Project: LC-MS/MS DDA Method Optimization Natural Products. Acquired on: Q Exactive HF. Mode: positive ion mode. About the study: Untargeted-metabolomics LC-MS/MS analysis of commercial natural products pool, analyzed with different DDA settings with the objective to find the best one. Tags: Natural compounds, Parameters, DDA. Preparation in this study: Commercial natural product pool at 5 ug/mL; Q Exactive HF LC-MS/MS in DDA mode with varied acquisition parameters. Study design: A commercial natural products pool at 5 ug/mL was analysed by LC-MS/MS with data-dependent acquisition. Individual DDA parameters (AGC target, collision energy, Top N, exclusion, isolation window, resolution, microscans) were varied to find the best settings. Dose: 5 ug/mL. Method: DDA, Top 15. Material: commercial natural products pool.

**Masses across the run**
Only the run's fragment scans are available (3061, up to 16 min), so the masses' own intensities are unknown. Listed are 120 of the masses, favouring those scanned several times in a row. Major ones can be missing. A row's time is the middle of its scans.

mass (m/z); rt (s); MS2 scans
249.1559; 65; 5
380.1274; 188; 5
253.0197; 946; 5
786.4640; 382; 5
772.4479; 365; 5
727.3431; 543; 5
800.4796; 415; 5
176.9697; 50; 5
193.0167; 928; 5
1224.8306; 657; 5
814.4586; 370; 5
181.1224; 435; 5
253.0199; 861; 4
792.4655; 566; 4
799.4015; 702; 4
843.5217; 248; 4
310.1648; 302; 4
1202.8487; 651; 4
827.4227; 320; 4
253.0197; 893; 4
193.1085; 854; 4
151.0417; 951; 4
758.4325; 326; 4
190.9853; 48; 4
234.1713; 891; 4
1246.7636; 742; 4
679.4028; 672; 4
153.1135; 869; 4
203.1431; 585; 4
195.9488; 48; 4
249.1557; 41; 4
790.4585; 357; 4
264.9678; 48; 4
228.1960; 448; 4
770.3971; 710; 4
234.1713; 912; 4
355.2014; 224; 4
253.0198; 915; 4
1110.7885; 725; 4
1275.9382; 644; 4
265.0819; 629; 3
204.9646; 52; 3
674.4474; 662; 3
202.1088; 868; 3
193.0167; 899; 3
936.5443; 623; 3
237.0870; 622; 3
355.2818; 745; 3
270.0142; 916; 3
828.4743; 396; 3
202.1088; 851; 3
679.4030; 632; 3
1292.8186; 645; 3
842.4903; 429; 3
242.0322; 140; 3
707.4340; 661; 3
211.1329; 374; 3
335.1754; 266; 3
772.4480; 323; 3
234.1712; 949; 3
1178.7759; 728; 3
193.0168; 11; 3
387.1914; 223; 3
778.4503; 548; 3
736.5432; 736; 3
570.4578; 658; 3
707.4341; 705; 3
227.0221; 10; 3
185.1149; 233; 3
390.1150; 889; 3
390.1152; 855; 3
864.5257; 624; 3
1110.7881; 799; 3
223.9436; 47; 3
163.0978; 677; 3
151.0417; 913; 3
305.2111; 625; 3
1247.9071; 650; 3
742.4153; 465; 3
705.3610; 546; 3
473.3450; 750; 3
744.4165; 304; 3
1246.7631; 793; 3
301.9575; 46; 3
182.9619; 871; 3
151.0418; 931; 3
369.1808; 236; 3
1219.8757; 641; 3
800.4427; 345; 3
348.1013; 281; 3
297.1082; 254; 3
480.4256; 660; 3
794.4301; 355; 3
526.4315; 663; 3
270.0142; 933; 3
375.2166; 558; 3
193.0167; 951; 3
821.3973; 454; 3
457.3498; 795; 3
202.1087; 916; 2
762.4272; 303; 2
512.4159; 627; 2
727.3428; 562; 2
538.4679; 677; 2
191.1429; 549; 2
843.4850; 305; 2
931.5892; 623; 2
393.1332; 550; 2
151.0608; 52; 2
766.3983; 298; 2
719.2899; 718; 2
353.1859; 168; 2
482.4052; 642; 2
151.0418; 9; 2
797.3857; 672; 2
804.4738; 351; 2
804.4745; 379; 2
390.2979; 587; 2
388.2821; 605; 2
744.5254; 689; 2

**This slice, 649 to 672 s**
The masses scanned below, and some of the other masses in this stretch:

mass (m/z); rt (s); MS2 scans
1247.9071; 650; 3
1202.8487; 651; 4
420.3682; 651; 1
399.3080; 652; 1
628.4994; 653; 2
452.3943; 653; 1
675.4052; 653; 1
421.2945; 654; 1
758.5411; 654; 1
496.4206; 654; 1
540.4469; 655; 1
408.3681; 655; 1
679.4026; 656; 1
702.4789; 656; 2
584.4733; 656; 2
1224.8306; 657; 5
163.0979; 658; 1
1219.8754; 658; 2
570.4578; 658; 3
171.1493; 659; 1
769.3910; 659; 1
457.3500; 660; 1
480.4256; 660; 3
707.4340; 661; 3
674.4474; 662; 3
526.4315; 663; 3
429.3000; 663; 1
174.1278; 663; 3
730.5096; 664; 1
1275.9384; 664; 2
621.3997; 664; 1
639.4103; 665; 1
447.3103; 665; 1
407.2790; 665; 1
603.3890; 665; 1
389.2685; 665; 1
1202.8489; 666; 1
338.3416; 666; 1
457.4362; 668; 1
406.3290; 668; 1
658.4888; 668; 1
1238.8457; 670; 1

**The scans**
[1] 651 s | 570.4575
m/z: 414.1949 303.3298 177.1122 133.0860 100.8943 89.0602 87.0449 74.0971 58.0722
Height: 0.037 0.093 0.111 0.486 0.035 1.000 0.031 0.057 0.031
Ion formula probably C29H64NO9+. (p = 0.83). Class: Organooxygen compounds.
Structure candidates for C29H60O9 [M+NH4]+, most likely first:
- 19% CCCCCCCCCCCCCOCCOCCOCCOCCOCCOCCOCCOCCO
- 81% other
Peaks:
- 177.1122: C8H17O4+
- 133.0860: C6H13O3+
- 89.0602: C4H9O2+

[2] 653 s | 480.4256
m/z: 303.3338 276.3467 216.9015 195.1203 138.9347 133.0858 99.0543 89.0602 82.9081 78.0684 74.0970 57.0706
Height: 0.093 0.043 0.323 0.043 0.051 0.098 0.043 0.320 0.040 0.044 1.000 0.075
Ion formula probably C26H58NO6+. (p = 0.87). Class: Organooxygen compounds.
Peaks:
- 57.0706: C4H9+

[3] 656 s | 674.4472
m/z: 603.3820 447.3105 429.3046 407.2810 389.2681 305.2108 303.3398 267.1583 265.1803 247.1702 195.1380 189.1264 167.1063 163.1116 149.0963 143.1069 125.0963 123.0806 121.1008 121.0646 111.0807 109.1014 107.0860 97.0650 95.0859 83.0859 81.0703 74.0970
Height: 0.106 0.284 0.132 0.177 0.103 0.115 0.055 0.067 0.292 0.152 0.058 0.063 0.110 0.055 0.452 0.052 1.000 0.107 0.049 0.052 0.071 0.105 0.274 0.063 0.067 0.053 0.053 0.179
Tentatively Monensin B, COC(C(C)C(=O)O)C(C)C1OC2(CCC(C)(C3CCC(C)(C4OC(C5OC(O)(CO)C(C)CC5C)CC4C)O3)O2)CC(O)C1C or a related isomer (C35H60O11, [M+NH4]+). (p = 0.52). Class: Fatty Acyls.
Structure candidates for C35H60O11 [M+NH4]+, most likely first:
- 42% Monensin B, COC(C(C)C(=O)O)C(C)C1OC2(CCC(C)(C3CCC(C)(C4OC(C5OC(O)(CO)C(C)CC5C)CC4C)O3)O2)CC(O)C1C
- 5% CCC1(C2OC(C3OC(O)(CO)C(C)CC3C)CC2C)CCC(C2(C)CCC3(CC(O)C(C)C(C(C)C(O)C(C)C(=O)O)O3)O2)O1
- 53% other
Peaks:
- 407.2810: C24H39O5+
- 305.2108: C19H29O3+
- 265.1803: C16H25O3+
- 247.1702: C16H23O2+
- 195.1380: C12H19O2+
- 167.1063: C10H15O2+
- 163.1116: C11H15O+
- 149.0963: C10H13O+
- 143.1069: C8H15O2+
- 125.0963: C8H13O+
- 123.0806: C8H11O+
- 121.1008: C9H13+
- 121.0646: C8H9O+
- 111.0807: C7H11O+
- 109.1014: C8H13+
- 107.0860: C8H11+
- 97.0650: C6H9O+
- 95.0859: C7H11+
- 83.0859: C6H11+
- 81.0703: C6H9+

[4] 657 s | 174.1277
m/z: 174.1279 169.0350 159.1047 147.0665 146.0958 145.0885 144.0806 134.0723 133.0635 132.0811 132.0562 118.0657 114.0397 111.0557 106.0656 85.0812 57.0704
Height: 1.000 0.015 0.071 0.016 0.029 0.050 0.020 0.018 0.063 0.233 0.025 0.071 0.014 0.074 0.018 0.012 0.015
Likely 2,2,4-Trimethyl-1,2-dihydroquinoline, CC1=CC(C)(C)Nc2ccccc21 (C12H15N, [M+H]+). (p = 0.84). Class: Quinolines and derivatives.
Structure candidates for C12H15N [M+H]+, most likely first:
- 84% 2,2,4-Trimethyl-1,2-dihydroquinoline, CC1=CC(C)(C)Nc2ccccc21
- 16% other
Peaks:
- 174.1279: C12H16N+ (precursor)
- 159.1047: C11H13N+•
- 146.0958: C10H12N+ (C2H4 lost)
- 145.0885: C10H11N+•
- 144.0806: C10H10N+ (C2H6 lost)
- 132.0811: C9H10N+ (C3H6 lost)
- 118.0657: C8H8N+ (C4H8 lost)
- 106.0656: C7H8N+ (C5H8 lost)
- 57.0704: C4H9+ (C8H7N lost)

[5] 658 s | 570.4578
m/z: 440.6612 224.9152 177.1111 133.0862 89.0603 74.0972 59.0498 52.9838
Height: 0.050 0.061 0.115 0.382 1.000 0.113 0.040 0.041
Ion formula probably C29H64NO9+. (p = 0.83). Class: Organooxygen compounds.
Structure candidates for C29H60O9 [M+NH4]+, most likely first:
- 19% CCCCCCCCCCCCCOCCOCCOCCOCCOCCOCCOCCOCCO
- 81% other
Peaks:
- 133.0862: C6H13O3+
- 89.0603: C4H9O2+
- 59.0498: C3H7O+

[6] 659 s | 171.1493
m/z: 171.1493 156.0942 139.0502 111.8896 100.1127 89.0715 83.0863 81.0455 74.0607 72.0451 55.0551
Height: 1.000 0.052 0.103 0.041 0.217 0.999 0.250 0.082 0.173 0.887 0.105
Likely formula C9H18N2O ([M+H]+, ion C9H19N2O+). (p = 0.88).
Structure candidates for C9H18N2O [M+H]+, most likely first:
- 15% 3-Cyclohexyl-1,1-dimethylurea, CN(C)C(=O)NC1CCCCC1
- 85% other
Peaks:
- 171.1493: C9H19N2O+ (precursor)
- 100.1127: C6H14N+ (C3H5NO lost)
- 89.0715: C3H9N2O+ (C6H10 lost)
- 83.0863: C6H11+ (C3H8N2O lost)
- 81.0455: C4H5N2+
- 74.0607: C3H8NO+ (C6H11N lost)
- 72.0451: C3H6NO+ (C6H13N lost)
- 55.0551: C4H7+ (C5H12N2O lost)

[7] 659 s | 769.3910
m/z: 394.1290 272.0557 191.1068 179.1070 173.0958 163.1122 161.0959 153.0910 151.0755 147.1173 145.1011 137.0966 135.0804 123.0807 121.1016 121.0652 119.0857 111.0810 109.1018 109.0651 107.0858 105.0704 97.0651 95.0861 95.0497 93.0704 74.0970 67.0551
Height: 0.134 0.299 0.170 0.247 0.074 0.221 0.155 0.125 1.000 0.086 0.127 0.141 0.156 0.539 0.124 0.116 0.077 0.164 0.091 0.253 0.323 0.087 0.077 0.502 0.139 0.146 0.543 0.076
Likely formula C41H56N2O12 ([M+H]+, ion C41H57N2O12+). (p = 0.86).
Structure candidates for C41H56N2O12 [M+H]+, most likely first:
- 29% CCN(CC)C(=O)COc1cc2c(O)c3c(O)c(C)c4c(c13)C(=O)C(C)(OC=CC(OC)C(C)C(O)C(C)C(O)C(C)C(O)C(C)C=CC=C(C)C(=O)N2)O4
- 7% CCCNCc1c2c(O)c3c(O)c(C)c4c(c3c1O)C(=O)C(C)(OC=CC(OC)C(C)C(OC(C)=O)C(C)C(O)C(C)C(O)C(C)C=CC=C(C)C(=O)N2)O4
- 64% other
Peaks:
- 394.1290: C22H20NO6+
- 272.0557: C14H10NO5+
- 191.1068: C12H15O2+
- 179.1070: C11H15O2+
- 173.0958: C12H13O+
- 163.1122: C11H15O+
- 161.0959: C11H13O+
- 153.0910: C9H13O2+
- 151.0755: C9H11O2+
- 147.1173: C11H15+
- 145.1011: C11H13+
- 137.0966: C9H13O+
- 135.0804: C9H11O+
- 123.0807: C8H11O+
- 121.1016: C9H13+
- 121.0652: C8H9O+
- 119.0857: C9H11+
- 111.0810: C7H11O+
- 109.1018: C8H13+
- 109.0651: C7H9O+
- 107.0858: C8H11+
- 105.0704: C8H9+
- 97.0651: C6H9O+
- 95.0861: C7H11+
- 95.0497: C6H7O+
- 93.0704: C7H9+
- 74.0970: C4H12N+
- 67.0551: C5H7+

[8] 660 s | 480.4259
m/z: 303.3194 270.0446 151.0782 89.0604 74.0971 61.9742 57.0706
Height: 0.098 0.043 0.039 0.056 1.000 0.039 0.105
Ion formula probably C26H58NO6+. (p = 0.85). Class: Organooxygen compounds. A better scan would help confirm this.
Peaks:
- 57.0706: C4H9+

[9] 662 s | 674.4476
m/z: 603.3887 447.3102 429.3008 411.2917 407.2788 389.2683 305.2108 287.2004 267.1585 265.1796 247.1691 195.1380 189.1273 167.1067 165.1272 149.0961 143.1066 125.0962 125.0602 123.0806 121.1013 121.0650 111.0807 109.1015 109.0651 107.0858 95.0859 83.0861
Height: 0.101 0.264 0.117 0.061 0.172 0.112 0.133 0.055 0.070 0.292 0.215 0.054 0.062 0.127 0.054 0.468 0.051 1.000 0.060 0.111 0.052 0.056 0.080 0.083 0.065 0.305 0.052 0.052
Tentatively Monensin B, COC(C(C)C(=O)O)C(C)C1OC2(CCC(C)(C3CCC(C)(C4OC(C5OC(O)(CO)C(C)CC5C)CC4C)O3)O2)CC(O)C1C or a related isomer (C35H60O11, [M+NH4]+). (p = 0.52). Class: Fatty Acyls.
Structure candidates for C35H60O11 [M+NH4]+, most likely first:
- 42% Monensin B, COC(C(C)C(=O)O)C(C)C1OC2(CCC(C)(C3CCC(C)(C4OC(C5OC(O)(CO)C(C)CC5C)CC4C)O3)O2)CC(O)C1C
- 5% CCC1(C2OC(C3OC(O)(CO)C(C)CC3C)CC2C)CCC(C2(C)CCC3(CC(O)C(C)C(C(C)C(O)C(C)C(=O)O)O3)O2)O1
- 53% other
Peaks:
- 603.3887: C35H55O8+
- 407.2788: C24H39O5+
- 305.2108: C19H29O3+
- 287.2004: C19H27O2+
- 267.1585: C15H23O4+
- 265.1796: C16H25O3+
- 247.1691: C16H23O2+
- 195.1380: C12H19O2+
- 189.1273: C13H17O+
- 167.1067: C10H15O2+
- 165.1272: C11H17O+
- 149.0961: C10H13O+
- 143.1066: C8H15O2+
- 125.0962: C8H13O+
- 125.0602: C7H9O2+
- 123.0806: C8H11O+
- 121.1013: C9H13+
- 121.0650: C8H9O+
- 111.0807: C7H11O+
- 109.1015: C8H13+
- 109.0651: C7H9O+
- 107.0858: C8H11+
- 95.0859: C7H11+
- 83.0861: C6H11+

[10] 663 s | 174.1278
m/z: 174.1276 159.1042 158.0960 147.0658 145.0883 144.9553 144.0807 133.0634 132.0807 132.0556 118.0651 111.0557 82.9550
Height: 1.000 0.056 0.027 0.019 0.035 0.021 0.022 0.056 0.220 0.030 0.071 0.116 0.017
Likely 2,2,4-Trimethyl-1,2-dihydroquinoline, CC1=CC(C)(C)Nc2ccccc21 (C12H15N, [M+H]+). (p = 0.84). Class: Quinolines and derivatives.
Structure candidates for C12H15N [M+H]+, most likely first:
- 84% 2,2,4-Trimethyl-1,2-dihydroquinoline, CC1=CC(C)(C)Nc2ccccc21
- 16% other
Peaks:
- 174.1276: C12H16N+ (precursor)
- 159.1042: C11H13N+•
- 158.0960: C11H12N+ (CH4 lost)
- 145.0883: C10H11N+•
- 144.0807: C10H10N+ (C2H6 lost)
- 132.0807: C9H10N+ (C3H6 lost)
- 118.0651: C8H8N+ (C4H8 lost)

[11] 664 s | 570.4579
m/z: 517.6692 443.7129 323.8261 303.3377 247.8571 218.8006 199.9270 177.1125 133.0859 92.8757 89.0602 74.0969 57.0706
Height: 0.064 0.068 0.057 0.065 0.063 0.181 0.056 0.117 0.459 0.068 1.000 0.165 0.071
Ion formula probably C29H64NO9+. (p = 0.83). Class: Organooxygen compounds.
Structure candidates for C29H60O9 [M+NH4]+, most likely first:
- 19% CCCCCCCCCCCCCOCCOCCOCCOCCOCCOCCOCCOCCO
- 81% other
Peaks:
- 177.1125: C8H17O4+
- 133.0859: C6H13O3+
- 89.0602: C4H9O2+
- 57.0706: C4H9+

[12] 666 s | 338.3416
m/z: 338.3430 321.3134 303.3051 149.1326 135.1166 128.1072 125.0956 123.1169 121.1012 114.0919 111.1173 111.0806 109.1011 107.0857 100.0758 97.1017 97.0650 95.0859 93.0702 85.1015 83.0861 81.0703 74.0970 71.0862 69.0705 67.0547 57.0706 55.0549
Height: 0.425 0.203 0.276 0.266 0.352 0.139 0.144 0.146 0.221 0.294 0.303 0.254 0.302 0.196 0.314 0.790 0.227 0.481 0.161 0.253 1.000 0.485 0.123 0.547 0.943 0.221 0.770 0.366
Likely formula C22H43NO ([M+H]+, ion C22H44NO+). (p = 0.92). Class: Fatty Acyls.
Peaks:
- 338.3430: C22H44NO+ (precursor)
- 303.3051: C22H39+ (H2O + NH3 lost)
- 149.1326: C11H17+
- 135.1166: C10H15+
- 128.1072: C7H14NO+
- 125.0956: C8H13O+
- 123.1169: C9H15+
- 121.1012: C9H13+
- 114.0919: C6H12NO+
- 111.1173: C8H15+
- 111.0806: C7H11O+
- 109.1011: C8H13+
- 107.0857: C8H11+
- 100.0758: C5H10NO+
- 97.1017: C7H13+
- 97.0650: C6H9O+
- 95.0859: C7H11+
- 93.0702: C7H9+
- 85.1015: C6H13+
- 83.0861: C6H11+
- 81.0703: C6H9+
- 74.0970: C4H12N+
- 71.0862: C5H11+
- 69.0705: C5H9+
- 67.0547: C5H7+
- 57.0706: C4H9+
- 55.0549: C4H7+

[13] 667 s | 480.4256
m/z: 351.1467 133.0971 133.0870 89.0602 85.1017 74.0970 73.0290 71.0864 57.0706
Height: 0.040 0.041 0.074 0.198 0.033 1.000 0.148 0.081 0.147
Ion formula probably C26H58NO6+. (p = 0.87). Class: Organooxygen compounds.
Peaks:
- 73.0290: C3H5O2+
- 71.0864: C5H11+
- 57.0706: C4H9+

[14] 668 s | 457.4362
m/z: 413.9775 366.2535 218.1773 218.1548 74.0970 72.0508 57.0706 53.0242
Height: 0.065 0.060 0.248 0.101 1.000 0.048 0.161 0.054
Fragments with one fitting formula: 74.0970 C4H12N+. Ranked ion formulas (unconfirmed): C27H57N2O3+, score 0.41. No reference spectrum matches.

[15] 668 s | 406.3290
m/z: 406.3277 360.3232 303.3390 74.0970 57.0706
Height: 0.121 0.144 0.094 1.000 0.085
Ion formula probably C23H45NNaO3+. A better scan would help confirm this. (p = 0.90).
Structure candidates for C23H45NO3 [M+Na]+, most likely first:
- 21% Serinolamide A, CCCCCCCCCCCCCC=CCCC(=O)N(C)C(CO)COC
- 79% other
Peaks:
- 406.3277: C23H45NNaO3+ (precursor)
- 360.3232: C22H43NNaO+ (CH2O2 lost)
- 74.0970: C4H12N+
- 57.0706: C4H9+

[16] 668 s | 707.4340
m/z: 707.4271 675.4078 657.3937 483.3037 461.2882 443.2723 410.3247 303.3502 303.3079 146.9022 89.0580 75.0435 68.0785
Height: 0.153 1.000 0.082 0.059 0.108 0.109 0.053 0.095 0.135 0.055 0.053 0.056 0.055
Likely formula C37H64O11 ([M+Na]+, ion C37H64NaO11+). (p = 0.92). Class: Fatty Acyls. A better scan would help confirm this.
Structure candidates for C37H64O11 [M+Na]+, most likely first:
- 10% CCC1(C2OC(C3OC(O)(CO)C(C)CC3C)CC2C)CCC(C2(C)CCC3(CC(O)C(C)C(C(C)C(OC)C(C)C(=O)OC)O3)O2)O1
- 8% CCC1(C2OC(C3OC(CO)(OC)C(C)CC3C)CC2C)CCC(C2(C)CCC3(CC(O)C(C)C(C(C)C(OC)C(C)C(=O)O)O3)O2)O1
- 6% CCC1(C2OC(C3OC(O)(CO)C(C)CC3C)CC2C)CCC(C2(C)CCC3(CC(OC)C(C)C(C(C)C(OC)C(C)C(=O)O)O3)O2)O1
- 6% Kijimicin, CCC(O)C1(C)CC(C)C(O)(C2CC(C)C(C3(C)CCC(C4CCC5(O4)OC(C(C)C(OC)C(C)C(=O)O)C(C)C(OC)C5C)O3)O2)O1
- 70% other
Peaks:
- 707.4271: C37H64NaO11+ (precursor)
- 675.4078: C36H60NaO10+ (CH4O lost)
- 461.2882: C25H42NaO6+
- 75.0435: C3H7O2+

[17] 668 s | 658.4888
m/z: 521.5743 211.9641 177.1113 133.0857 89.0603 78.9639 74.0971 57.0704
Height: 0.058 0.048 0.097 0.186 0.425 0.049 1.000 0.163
Fragments with one fitting formula: 133.0857 C6H13O3+, 89.0603 C4H9O2+, 57.0704 C4H9+. No confident formula. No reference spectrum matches.

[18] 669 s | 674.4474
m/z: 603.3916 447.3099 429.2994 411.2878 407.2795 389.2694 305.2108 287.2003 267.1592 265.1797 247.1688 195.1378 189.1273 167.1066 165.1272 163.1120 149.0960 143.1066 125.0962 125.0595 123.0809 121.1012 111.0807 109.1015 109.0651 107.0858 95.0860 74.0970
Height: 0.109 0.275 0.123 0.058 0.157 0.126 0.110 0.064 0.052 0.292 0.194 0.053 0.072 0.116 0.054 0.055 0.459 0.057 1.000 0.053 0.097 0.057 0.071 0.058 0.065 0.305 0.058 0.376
Ion formula C35H64NO11+; adduct and structure open. (p = 1.00). Class: Fatty Acyls.
Peaks:
- 603.3916: C35H55O8+
- 407.2795: C24H39O5+
- 305.2108: C19H29O3+
- 287.2003: C19H27O2+
- 267.1592: C15H23O4+
- 265.1797: C16H25O3+
- 247.1688: C16H23O2+
- 195.1378: C12H19O2+
- 189.1273: C13H17O+
- 167.1066: C10H15O2+
- 165.1272: C11H17O+
- 163.1120: C11H15O+
- 149.0960: C10H13O+
- 143.1066: C8H15O2+
- 125.0962: C8H13O+
- 125.0595: C7H9O2+
- 123.0809: C8H11O+
- 121.1012: C9H13+
- 111.0807: C7H11O+
- 109.1015: C8H13+
- 109.0651: C7H9O+
- 107.0858: C8H11+
- 95.0860: C7H11+

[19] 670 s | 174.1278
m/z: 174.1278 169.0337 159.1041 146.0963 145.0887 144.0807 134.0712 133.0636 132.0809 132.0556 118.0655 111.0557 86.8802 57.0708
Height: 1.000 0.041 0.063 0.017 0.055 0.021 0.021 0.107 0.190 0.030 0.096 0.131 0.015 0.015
Likely 2,2,4-Trimethyl-1,2-dihydroquinoline, CC1=CC(C)(C)Nc2ccccc21 (C12H15N, [M+H]+). (p = 0.84). Class: Quinolines and derivatives.
Structure candidates for C12H15N [M+H]+, most likely first:
- 84% 2,2,4-Trimethyl-1,2-dihydroquinoline, CC1=CC(C)(C)Nc2ccccc21
- 16% other
Peaks:
- 174.1278: C12H16N+ (precursor)
- 159.1041: C11H13N+•
- 146.0963: C10H12N+ (C2H4 lost)
- 145.0887: C10H11N+•
- 144.0807: C10H10N+ (C2H6 lost)
- 132.0809: C9H10N+ (C3H6 lost)
- 118.0655: C8H8N+ (C4H8 lost)
- 57.0708: C4H9+ (C8H7N lost)

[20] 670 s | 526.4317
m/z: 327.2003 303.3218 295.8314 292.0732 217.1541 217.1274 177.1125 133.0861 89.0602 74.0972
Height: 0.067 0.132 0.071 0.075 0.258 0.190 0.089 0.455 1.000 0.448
Ion formula probably C27H60NO8+. (p = 0.62)

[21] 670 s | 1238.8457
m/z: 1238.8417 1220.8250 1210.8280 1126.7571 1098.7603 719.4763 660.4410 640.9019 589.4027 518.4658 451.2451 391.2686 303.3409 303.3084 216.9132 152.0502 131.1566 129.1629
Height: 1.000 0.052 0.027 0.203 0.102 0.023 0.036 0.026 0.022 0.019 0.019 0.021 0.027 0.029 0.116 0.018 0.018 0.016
Likely formula C63H113N11O12 ([M+Na]+, ion C63H113N11NaO12+). (p = 1.00). Class: Peptidomimetics.
Structure candidates for C63H113N11O12 [M+Na]+, most likely first:
- 22% Alisporivir, CC=CCC(C)C(O)C1C(=O)NC(CC)C(=O)N(C)C(C)C(=O)N(CC)C(C(C)C)C(=O)NC(C(C)C)C(=O)N(C)C(CC(C)C)C(=O)NC(C)C(=O)NC(C)C(=O)N(C)C(CC(C)C)C(=O)N(C)C(CC(C)C)C(=O)N(C)C(C(C)C)C(=O)N1C
- 17% CC=CCC(C)C(O)C1C(=O)NC(CC)C(=O)N(C)C(C)C(=O)N(C)C(CC(C)C)C(=O)NC(C(C)C)C(=O)N(C)C(CC(C)C)C(=O)NC(C)C(=O)NC(C)C(=O)N(C)C(CC(C)C)C(=O)N(C)C(CC(C)C)C(=O)N(C)C(C(C)C)C(=O)N1C
- 8% CC=CCC(C)C(O)C1C(=O)NC(CC)C(=O)N(C)CC(=O)N(C)C(CC(C)CC)C(=O)NC(C(C)C)C(=O)N(C)C(CC(C)C)C(=O)NC(C)C(=O)NC(C)C(=O)N(C)C(CC(C)C)C(=O)N(C)C(CC(C)C)C(=O)N(C)C(C(C)C)C(=O)N1C
- 7% CC=CCC(C)C(O)C1C(=O)NC(CC)C(=O)N(C)CC(=O)N(C)C(CCC(C)C)C(=O)NC(C(C)C)C(=O)N(C)C(CC(C)C)C(=O)NC(C)C(=O)NC(C)C(=O)N(C)C(CC(C)C)C(=O)N(C)C(CC(C)C)C(=O)N(C)C(C(C)C)C(=O)N1C
- 6% CC=CCC(C)C(O)C1C(=O)NC(CC)C(=O)N(C)CC(=O)N(C)C(CC(C)C)C(=O)NC(C(C)C)C(=O)N(C)C(CC(C)C)C(=O)NC(C)C(=O)N(C)C(C)C(=O)N(C)C(CC(C)C)C(=O)N(C)C(CC(C)C)C(=O)N(C)C(C(C)C)C(=O)N1C
- 40% other
Peaks:
- 1238.8417: C63H113N11NaO12+ (precursor)
- 1210.8280: C62H111N10NaO12+•
- 1126.7571: C56H101N11NaO11+ (C7H12O lost)
- 152.0502: C11H6N+

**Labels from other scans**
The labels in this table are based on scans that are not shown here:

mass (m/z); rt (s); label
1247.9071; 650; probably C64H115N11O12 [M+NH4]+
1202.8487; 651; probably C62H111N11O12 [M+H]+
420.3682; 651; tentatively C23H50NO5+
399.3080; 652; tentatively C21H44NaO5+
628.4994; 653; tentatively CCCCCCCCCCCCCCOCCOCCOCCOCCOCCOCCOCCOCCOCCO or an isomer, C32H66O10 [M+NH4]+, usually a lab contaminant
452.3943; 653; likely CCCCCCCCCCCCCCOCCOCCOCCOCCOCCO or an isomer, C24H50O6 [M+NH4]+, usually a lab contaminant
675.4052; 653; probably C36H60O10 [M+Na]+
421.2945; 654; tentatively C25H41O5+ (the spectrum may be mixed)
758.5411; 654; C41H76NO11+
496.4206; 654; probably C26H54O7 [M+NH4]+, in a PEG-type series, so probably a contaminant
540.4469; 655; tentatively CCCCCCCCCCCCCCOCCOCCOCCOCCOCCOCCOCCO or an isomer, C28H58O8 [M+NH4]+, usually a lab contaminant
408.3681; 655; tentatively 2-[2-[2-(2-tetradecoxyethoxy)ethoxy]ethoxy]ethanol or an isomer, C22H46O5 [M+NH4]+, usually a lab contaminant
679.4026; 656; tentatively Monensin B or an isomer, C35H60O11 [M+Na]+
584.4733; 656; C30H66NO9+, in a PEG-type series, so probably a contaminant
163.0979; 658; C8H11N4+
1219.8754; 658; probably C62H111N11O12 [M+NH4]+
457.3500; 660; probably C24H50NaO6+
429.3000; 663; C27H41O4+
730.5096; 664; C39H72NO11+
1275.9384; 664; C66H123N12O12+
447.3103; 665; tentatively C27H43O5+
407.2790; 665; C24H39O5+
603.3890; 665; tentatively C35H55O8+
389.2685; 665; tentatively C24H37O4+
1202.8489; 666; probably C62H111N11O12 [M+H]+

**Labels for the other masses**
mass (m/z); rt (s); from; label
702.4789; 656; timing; probably [M+NH4]+ of the molecule that gives 707.4340 (C37H64O11)
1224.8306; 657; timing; probably [M+Na]+ of the molecule that gives 1219.8754 (C62H111N11O12)
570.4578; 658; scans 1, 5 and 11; tentatively C29H64NO9+, in a PEG-type series, so probably a contaminant
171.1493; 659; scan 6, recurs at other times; probably C9H18N2O [M+H]+ (perhaps background, or a peak's tail)
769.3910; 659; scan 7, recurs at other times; probably C41H56N2O12 [M+H]+ (perhaps background, or a peak's tail)
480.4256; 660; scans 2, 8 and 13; tentatively C26H58NO6+, in a PEG-type series, so probably a contaminant
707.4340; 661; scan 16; probably C37H64O11 [M+Na]+
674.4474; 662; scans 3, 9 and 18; tentatively Monensin B or an isomer, C35H60O11 [M+NH4]+
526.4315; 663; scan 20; tentatively C27H60NO8+, in a PEG-type series, so probably a contaminant
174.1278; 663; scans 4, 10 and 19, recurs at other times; likely 2,2,4-Trimethyl-1,2-dihydroquinoline, C12H15N [M+H]+, usually a lab contaminant (perhaps background, or a peak's tail)
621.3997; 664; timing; probably [M+H-2H2O]+ of the molecule that gives 674.4474 (tentatively Monensin B or an isomer)
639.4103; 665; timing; probably [M+H-H2O]+ of the molecule that gives 674.4474 (tentatively Monensin B or an isomer)
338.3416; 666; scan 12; probably C22H43NO [M+H]+
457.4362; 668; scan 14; unassigned
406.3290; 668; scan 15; tentatively C23H45NNaO3+
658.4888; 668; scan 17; unassigned
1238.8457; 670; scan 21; probably C63H113N11O12 [M+Na]+

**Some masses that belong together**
- At 658 s, 2 masses probably come from one molecule, C62H111N11O12: 1219.8754 [M+NH4]+ and 1224.8306 [M+Na]+.
- At 661 s, 2 masses probably come from one molecule, C37H64O11: 707.4340 [M+Na]+ and 702.4789 [M+NH4]+.
- At 662 s, 3 masses probably come from one molecule, tentatively Monensin B or an isomer (C35H60O11): 674.4474 [M+NH4]+, 639.4103 [M+H-H2O]+ and 621.3997 [M+H-2H2O]+.